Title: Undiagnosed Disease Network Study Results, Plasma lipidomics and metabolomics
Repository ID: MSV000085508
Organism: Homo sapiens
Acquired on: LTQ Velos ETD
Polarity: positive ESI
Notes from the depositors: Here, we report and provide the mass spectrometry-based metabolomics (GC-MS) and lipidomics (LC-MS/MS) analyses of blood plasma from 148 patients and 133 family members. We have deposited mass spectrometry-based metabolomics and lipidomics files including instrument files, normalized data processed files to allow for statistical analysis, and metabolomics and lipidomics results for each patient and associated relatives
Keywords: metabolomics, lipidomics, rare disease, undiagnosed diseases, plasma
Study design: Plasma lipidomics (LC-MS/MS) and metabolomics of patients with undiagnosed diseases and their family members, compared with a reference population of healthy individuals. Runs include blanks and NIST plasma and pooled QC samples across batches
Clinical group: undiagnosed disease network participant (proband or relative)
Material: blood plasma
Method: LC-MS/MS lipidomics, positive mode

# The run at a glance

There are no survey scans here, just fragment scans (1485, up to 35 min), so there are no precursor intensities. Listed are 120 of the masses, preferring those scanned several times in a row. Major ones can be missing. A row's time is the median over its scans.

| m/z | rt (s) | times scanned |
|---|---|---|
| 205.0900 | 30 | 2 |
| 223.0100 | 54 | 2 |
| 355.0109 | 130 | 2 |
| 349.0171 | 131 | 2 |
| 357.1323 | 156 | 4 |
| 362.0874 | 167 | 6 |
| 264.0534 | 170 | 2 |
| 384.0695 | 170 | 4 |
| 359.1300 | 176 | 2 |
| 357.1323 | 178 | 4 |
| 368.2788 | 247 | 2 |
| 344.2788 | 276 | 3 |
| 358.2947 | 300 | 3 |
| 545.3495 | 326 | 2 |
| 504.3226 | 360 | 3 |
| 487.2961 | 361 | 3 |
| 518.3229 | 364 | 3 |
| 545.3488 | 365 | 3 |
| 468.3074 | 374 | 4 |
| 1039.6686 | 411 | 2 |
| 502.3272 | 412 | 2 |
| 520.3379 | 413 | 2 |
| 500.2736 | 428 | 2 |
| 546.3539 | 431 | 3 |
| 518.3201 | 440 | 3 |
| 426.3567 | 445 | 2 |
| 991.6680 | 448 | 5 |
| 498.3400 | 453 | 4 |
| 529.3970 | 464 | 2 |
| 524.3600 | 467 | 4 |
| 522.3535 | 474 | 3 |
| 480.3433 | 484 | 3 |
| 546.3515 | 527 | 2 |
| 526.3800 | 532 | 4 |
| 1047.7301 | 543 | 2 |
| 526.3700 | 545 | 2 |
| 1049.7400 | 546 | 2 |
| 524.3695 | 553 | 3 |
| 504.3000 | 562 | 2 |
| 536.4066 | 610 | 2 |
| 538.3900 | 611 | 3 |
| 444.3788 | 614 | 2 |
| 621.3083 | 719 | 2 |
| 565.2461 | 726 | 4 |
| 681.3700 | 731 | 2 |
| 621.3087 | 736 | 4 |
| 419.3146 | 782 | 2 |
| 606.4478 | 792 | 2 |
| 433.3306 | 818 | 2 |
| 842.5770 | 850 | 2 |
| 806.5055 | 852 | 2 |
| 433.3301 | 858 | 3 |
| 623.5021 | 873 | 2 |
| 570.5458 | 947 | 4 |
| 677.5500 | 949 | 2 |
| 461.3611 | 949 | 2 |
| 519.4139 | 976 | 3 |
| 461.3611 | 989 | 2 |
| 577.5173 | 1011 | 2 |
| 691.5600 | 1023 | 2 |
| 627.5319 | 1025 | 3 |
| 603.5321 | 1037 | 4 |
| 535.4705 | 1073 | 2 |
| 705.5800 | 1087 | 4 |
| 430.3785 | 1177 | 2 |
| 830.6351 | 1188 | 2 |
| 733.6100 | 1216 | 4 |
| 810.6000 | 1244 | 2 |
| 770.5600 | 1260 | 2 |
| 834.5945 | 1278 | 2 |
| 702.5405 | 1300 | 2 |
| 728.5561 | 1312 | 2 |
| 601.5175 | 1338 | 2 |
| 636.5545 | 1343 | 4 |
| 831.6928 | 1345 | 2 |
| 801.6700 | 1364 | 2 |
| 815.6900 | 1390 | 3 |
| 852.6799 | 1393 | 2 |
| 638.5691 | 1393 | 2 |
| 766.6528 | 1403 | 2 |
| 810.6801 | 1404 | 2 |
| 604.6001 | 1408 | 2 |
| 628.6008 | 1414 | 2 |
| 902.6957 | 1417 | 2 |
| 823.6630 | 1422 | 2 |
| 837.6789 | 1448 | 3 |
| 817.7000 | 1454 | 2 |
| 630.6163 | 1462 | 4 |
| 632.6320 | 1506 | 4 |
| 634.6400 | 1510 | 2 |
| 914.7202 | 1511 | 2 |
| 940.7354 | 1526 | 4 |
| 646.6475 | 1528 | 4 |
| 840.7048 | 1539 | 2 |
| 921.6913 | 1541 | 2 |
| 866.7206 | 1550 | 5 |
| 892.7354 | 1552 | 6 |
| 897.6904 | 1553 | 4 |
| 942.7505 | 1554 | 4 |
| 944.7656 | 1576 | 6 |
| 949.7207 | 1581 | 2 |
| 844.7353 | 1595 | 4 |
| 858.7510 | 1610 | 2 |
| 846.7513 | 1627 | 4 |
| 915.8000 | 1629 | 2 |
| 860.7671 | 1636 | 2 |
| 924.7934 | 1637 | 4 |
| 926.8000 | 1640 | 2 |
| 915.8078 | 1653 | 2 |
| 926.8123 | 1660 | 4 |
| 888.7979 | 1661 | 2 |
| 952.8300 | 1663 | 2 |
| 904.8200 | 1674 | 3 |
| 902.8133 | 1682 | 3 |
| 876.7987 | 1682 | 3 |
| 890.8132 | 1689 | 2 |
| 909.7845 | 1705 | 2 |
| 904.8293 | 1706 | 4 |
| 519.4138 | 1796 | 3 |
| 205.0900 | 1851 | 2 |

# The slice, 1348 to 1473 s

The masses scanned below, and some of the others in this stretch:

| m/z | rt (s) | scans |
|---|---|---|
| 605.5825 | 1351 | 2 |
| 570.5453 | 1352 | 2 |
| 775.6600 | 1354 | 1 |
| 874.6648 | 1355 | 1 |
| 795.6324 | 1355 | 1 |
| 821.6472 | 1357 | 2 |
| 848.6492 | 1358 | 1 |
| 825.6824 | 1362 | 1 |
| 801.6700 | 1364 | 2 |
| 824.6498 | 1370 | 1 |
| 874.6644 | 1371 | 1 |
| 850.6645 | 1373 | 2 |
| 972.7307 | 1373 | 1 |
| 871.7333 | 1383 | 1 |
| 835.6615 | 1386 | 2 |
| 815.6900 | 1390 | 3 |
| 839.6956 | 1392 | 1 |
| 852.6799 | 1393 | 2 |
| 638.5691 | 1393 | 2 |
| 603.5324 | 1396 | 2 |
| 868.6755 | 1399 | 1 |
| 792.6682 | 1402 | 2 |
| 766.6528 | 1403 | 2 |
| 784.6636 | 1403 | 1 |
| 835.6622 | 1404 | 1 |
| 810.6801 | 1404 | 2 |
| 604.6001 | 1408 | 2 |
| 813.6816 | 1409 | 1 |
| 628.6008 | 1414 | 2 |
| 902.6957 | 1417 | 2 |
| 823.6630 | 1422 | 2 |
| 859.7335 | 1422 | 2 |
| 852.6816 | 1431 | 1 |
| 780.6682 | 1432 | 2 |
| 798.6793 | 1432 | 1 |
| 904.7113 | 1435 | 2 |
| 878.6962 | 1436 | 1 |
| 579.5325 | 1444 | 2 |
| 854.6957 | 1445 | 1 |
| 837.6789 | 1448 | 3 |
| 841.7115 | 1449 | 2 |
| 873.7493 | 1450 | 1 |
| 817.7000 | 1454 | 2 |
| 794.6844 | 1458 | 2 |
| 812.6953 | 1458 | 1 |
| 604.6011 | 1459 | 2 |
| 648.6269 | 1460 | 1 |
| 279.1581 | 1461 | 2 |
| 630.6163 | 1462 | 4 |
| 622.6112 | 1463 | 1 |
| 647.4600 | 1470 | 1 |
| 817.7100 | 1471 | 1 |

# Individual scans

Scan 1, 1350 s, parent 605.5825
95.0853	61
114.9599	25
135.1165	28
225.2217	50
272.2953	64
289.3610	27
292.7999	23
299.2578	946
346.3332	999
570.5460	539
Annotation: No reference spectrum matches. No formula scored well. Mass differences fit H2O + NH3 to 570.5460. By mass alone: 95.0853 C7H11+.

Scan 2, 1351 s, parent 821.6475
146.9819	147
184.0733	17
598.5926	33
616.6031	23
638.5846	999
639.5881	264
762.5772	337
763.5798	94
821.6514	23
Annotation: C46H91N2NaO6P+; most likely C46H91N2O6P as [M+Na]+. No structure assigned. (p = 0.99).
Peak assignments:
  821.6514 = C46H91N2NaO6P+ precursor
  762.5772 = C43H82NNaO6P+
  146.9819 = C2H5NaO4P+

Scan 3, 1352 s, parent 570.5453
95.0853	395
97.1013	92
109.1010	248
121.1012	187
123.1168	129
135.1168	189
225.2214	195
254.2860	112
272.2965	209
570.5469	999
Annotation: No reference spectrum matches. No formula scored well. By mass alone: 135.1168 C10H15+, 123.1168 C9H15+, 121.1012 C9H13+, 109.1010 C8H13+, 97.1013 C7H13+, 95.0853 C7H11+.

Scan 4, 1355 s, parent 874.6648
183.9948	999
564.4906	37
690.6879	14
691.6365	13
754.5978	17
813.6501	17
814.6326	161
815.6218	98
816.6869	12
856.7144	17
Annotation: C52H93NO7P+; most likely C52H92NO7P as [M+H]+. No structure assigned. A better scan would help confirm this. (p = 0.80)

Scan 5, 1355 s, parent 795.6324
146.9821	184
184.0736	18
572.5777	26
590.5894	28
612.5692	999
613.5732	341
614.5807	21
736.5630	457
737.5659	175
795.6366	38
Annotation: C44H89N2NaO6P+; most likely C44H89N2O6P as [M+Na]+. No structure assigned. (p = 0.78). Class: Sphingolipids.
Peak assignments:
  795.6366 = C44H89N2NaO6P+ precursor
  736.5630 = C41H80NNaO6P+
  146.9821 = C2H5NaO4P+

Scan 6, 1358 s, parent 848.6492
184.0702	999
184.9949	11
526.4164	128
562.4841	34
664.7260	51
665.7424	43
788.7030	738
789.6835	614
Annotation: Tentative composition C50H91NO7P+.

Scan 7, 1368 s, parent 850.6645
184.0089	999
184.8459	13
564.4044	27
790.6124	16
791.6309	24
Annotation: Tentative composition C50H93NO7P+. A better scan would help confirm this.

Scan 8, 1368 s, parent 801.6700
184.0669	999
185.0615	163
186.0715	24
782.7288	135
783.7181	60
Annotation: Tentative composition C46H92N2O6P+. What was isolated is the M+2 isotope of that ion.

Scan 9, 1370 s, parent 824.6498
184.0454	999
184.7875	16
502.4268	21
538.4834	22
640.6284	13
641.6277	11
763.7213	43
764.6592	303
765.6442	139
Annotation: Tentative composition C48H91NO7P+. A better scan would help confirm this.

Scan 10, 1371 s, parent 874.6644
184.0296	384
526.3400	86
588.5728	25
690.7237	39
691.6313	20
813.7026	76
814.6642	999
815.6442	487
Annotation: Tentative composition C52H93NO7P+. A better scan would help confirm this.

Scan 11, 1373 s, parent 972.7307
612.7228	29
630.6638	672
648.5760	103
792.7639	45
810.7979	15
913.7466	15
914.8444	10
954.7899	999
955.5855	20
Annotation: The ion is C54H102NO13+. A better scan would help confirm this. Much of the strong signal is not assigned to this ion.

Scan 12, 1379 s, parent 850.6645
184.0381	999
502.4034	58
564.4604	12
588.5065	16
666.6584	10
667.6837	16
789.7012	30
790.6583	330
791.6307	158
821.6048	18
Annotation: Tentative composition C50H93NO7P+. A better scan would help confirm this.

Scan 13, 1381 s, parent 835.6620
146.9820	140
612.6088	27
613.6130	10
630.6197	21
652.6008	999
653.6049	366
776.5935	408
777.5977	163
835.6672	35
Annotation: [M+Na]+ of SM 42:2;O2, C47H93N2O6P. (p = 1.00).
Peak assignments:
  835.6672 = C47H93N2NaO6P+ precursor
  776.5935 = C44H84NNaO6P+
  146.9820 = C2H5NaO4P+

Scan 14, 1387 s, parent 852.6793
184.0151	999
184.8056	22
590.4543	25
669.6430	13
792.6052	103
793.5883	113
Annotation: Tentative composition C50H95NO7P+. A better scan would help confirm this. (p = 0.67).
Peak assignments:
  792.6052 = C47H85O7P+•
  184.0151 = C7H7NO3P+

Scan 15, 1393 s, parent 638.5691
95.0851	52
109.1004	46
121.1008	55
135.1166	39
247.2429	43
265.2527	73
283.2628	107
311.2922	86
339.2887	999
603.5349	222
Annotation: [M+NH4]+ of DG 18:1_18:1, C39H72O5 (rule-based lipid annotation). Double-bond positions are not determined.
Peak assignments:
  603.5349 = C39H71O4+
  339.2887 = C21H39O3+
  283.2628 = C18H35O2+
  265.2527 = C18H33O+
  247.2429 = C18H31+
  121.1008 = C9H13+
  109.1004 = C8H13+
  95.0851 = C7H11+

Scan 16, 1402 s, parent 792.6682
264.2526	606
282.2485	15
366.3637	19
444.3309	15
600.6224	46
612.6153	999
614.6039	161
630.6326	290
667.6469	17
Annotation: Tentative composition C48H90NO7+.

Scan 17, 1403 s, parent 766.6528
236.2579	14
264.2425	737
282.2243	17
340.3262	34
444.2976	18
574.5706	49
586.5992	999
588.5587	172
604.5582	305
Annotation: The ion is C46H88NO7+. A better scan would help confirm this.

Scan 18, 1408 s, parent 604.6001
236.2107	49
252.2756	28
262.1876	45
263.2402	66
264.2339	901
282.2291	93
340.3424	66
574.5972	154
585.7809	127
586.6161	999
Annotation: The ion is C40H78NO2+. A better scan would help confirm this. Much of the strong signal is not assigned to this ion.

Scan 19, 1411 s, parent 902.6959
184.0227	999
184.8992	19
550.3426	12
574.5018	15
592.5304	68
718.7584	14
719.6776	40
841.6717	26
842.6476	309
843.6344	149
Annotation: Tentative composition C54H97NO7P+. A better scan would help confirm this.

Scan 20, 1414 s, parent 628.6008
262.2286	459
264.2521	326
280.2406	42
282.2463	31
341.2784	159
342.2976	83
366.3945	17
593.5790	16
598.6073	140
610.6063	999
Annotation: The ion is C42H78NO2+. A better scan would help confirm this. Much of the strong signal is not assigned to this ion.

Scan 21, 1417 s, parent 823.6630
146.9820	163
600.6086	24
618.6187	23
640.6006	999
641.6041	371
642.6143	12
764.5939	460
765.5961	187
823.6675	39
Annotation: C46H93N2NaO6P+; most likely C46H93N2O6P as [M+Na]+. No structure assigned. (p = 0.89).
Peak assignments:
  823.6675 = C46H93N2NaO6P+ precursor
  764.5939 = C43H84NNaO6P+
  146.9820 = C2H5NaO4P+

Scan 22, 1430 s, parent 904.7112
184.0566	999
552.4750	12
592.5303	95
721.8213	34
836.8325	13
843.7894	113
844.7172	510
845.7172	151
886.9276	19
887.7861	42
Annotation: Tentative composition C54H99NO7P+. A better scan would help confirm this.

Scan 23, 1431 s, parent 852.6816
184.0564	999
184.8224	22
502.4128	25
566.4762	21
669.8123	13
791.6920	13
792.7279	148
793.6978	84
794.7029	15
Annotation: Tentative composition C50H95NO7P+. A better scan would help confirm this.

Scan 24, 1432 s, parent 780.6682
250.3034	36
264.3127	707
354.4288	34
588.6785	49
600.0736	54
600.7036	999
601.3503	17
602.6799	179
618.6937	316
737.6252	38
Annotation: The ion is C47H90NO7+. A better scan would help confirm this. Much of the strong signal is not assigned to this ion.

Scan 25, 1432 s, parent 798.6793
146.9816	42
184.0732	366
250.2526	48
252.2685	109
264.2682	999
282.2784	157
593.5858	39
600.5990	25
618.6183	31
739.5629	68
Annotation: Level 3: HexCer 18:1;O2/23:0 | C47H91NO8 | [M+H]+.
Peak assignments:
  282.2784 = C18H36NO+
  264.2682 = C18H34N+
  252.2685 = C17H34N+
  250.2526 = C17H32N+

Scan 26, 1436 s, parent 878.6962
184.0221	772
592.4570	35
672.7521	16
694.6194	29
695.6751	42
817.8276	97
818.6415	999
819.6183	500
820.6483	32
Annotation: Tentative composition C52H97NO7P+. A better scan would help confirm this.

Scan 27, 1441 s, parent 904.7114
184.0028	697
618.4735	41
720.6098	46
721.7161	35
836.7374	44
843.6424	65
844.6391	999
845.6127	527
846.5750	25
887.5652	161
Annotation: Tentative composition C54H99NO7P+. A better scan would help confirm this.

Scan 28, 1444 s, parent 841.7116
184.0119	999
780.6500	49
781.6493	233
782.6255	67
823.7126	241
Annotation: The ion is C49H98N2O6P+. A better scan would help confirm this.

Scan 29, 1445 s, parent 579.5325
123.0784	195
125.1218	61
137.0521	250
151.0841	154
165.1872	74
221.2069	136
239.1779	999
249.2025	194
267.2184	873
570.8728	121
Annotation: The ion is C37H71O4+. A better scan would help confirm this.

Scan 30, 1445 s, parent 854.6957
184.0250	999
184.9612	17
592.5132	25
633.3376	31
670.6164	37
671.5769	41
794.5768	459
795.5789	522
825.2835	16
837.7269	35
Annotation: Tentative composition C50H97NO7P+. A better scan would help confirm this.

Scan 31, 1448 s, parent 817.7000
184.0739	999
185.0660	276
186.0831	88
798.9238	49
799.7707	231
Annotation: A weak lead: SM 42:1;O2, C47H96N2O6P, [M]+. What was isolated is the M+2 isotope of that ion. (p = 0.65)

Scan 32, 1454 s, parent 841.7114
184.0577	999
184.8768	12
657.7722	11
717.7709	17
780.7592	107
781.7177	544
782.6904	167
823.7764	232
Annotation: Tentative composition C49H98N2O6P+. A better scan would help confirm this. Much of the strong signal is not assigned to this ion.

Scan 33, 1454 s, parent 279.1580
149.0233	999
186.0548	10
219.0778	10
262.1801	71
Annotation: C16H23O4+; most likely C16H22O4 as [M+H]+. No structure assigned. (p = 0.77).
Possible structures for C16H22O4 [M+H]+ (probability):
  Dibutyl phthalate, CCCCOC(=O)c1ccccc1C(=O)OCCCC (27%)
  Diisobutyl phthalate, CC(C)COC(=O)c1ccccc1C(=O)OCC(C)C (9%)
  Octyl hydrogen phthalate, CCCCCCCCOC(=O)c1ccccc1C(=O)O (7%)
  other (57%)
Peak assignments:
  149.0233 = C8H5O3+

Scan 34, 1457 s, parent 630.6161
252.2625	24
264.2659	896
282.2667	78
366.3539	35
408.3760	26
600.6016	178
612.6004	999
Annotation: Tentative composition C42H80NO2+. A better scan would help confirm this.

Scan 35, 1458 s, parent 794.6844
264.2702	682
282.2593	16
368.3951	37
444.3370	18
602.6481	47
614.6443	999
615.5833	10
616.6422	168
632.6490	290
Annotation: Tentative composition C48H92NO7+. A better scan would help confirm this.

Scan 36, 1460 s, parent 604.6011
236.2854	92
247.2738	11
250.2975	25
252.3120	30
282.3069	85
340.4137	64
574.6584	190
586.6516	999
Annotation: Tentative composition C40H78NO2+. A better scan would help confirm this. Much of the strong signal is not assigned to this ion.

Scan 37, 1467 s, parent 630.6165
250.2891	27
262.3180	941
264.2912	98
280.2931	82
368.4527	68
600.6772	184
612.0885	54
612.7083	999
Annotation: The ion is C42H80NO2+. A better scan would help confirm this. Much of the strong signal is not assigned to this ion.

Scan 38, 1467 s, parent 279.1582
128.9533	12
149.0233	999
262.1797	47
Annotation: C16H23O4+; most likely C16H22O4 as [M+H]+. No structure assigned. (p = 0.98).
Peak assignments:
  149.0233 = C8H5O3+

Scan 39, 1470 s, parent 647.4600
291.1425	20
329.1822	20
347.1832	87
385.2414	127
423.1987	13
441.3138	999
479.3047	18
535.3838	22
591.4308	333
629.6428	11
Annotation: Tentative composition C42H64O3P+. A better scan would help confirm this.

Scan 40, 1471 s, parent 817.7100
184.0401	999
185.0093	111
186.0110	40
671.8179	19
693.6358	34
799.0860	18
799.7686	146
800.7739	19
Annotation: Tentative composition C47H98N2O6P+. A better scan would help confirm this.

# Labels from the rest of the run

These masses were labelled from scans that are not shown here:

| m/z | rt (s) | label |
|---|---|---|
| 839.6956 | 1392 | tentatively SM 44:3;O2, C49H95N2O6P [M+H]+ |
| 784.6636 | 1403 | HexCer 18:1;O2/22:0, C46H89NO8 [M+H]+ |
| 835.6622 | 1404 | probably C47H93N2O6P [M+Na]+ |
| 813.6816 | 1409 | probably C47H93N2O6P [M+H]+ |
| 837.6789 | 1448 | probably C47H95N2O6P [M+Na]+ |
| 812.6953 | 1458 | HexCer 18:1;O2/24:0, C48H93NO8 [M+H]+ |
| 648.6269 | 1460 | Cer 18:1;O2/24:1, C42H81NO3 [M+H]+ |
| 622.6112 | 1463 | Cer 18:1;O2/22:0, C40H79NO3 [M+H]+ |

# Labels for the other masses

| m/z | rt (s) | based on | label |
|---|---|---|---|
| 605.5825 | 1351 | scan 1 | unknown |
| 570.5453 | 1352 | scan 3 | unknown |
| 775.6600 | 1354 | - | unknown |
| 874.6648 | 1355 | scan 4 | probably C52H92NO7P [M+H]+ |
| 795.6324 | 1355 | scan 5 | probably C44H89N2O6P [M+Na]+ |
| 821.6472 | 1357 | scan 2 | probably C46H91N2O6P [M+Na]+ |
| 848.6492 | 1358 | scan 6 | tentatively C50H91NO7P+ |
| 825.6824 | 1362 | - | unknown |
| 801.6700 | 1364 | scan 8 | perhaps an isotope peak of C46H92N2O6P+ |
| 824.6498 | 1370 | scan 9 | tentatively C48H91NO7P+ |
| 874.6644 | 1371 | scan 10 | tentatively C52H93NO7P+ |
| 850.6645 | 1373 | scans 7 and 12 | tentatively C50H93NO7P+ |
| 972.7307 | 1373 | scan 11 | probably C54H102NO13+ (the spectrum may be mixed) |
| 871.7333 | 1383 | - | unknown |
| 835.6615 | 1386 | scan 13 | SM 42:2;O2, C47H93N2O6P [M+Na]+ |
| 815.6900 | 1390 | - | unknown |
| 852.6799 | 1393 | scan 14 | tentatively C50H95NO7P+ |
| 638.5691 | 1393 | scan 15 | DG 18:1_18:1, C39H72O5 [M+NH4]+ |
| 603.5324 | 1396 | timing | probably [M+H-H2O]+ of the molecule that gives 638.5691 (DG 18:1_18:1) |
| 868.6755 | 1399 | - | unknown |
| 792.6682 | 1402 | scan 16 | tentatively C48H90NO7+ |
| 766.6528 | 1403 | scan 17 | probably C46H88NO7+ |
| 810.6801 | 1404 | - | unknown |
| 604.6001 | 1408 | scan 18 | probably C40H78NO2+ (the spectrum may be mixed) |
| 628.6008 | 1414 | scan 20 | probably C42H78NO2+ (the spectrum may be mixed) |
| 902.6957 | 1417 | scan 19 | tentatively C54H97NO7P+ |
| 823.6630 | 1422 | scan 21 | probably C46H93N2O6P [M+Na]+ |
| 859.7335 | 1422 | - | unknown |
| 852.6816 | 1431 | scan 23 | tentatively C50H95NO7P+ |
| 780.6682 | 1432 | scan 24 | probably C47H90NO7+ (the spectrum may be mixed) |
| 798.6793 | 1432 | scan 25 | HexCer 18:1;O2/23:0, C47H91NO8 [M+H]+ |
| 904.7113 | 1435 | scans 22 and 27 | tentatively C54H99NO7P+ |
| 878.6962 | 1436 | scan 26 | tentatively C52H97NO7P+ |
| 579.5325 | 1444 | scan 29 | probably C37H71O4+ |
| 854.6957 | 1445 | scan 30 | tentatively C50H97NO7P+ |
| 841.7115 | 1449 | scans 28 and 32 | probably C49H98N2O6P+ |
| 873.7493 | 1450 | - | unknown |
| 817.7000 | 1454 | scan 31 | perhaps an isotope peak of C47H96N2O6P+ |
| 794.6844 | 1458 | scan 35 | tentatively C48H92NO7+ |
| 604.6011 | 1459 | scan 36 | tentatively C40H78NO2+ (the spectrum may be mixed) |
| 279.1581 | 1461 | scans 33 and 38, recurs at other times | probably C16H22O4 [M+H]+ (perhaps background, or a peak's tail) |
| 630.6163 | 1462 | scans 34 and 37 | tentatively C42H80NO2+ |
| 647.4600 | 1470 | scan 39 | tentatively C42H64O3P+ |
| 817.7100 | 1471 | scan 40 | tentatively C47H98N2O6P+ |

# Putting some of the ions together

- At 1393 s, 2 masses probably come from one molecule, DG 18:1_18:1 (C39H72O5): 638.5691 [M+NH4]+ and 603.5324 [M+H-H2O]+.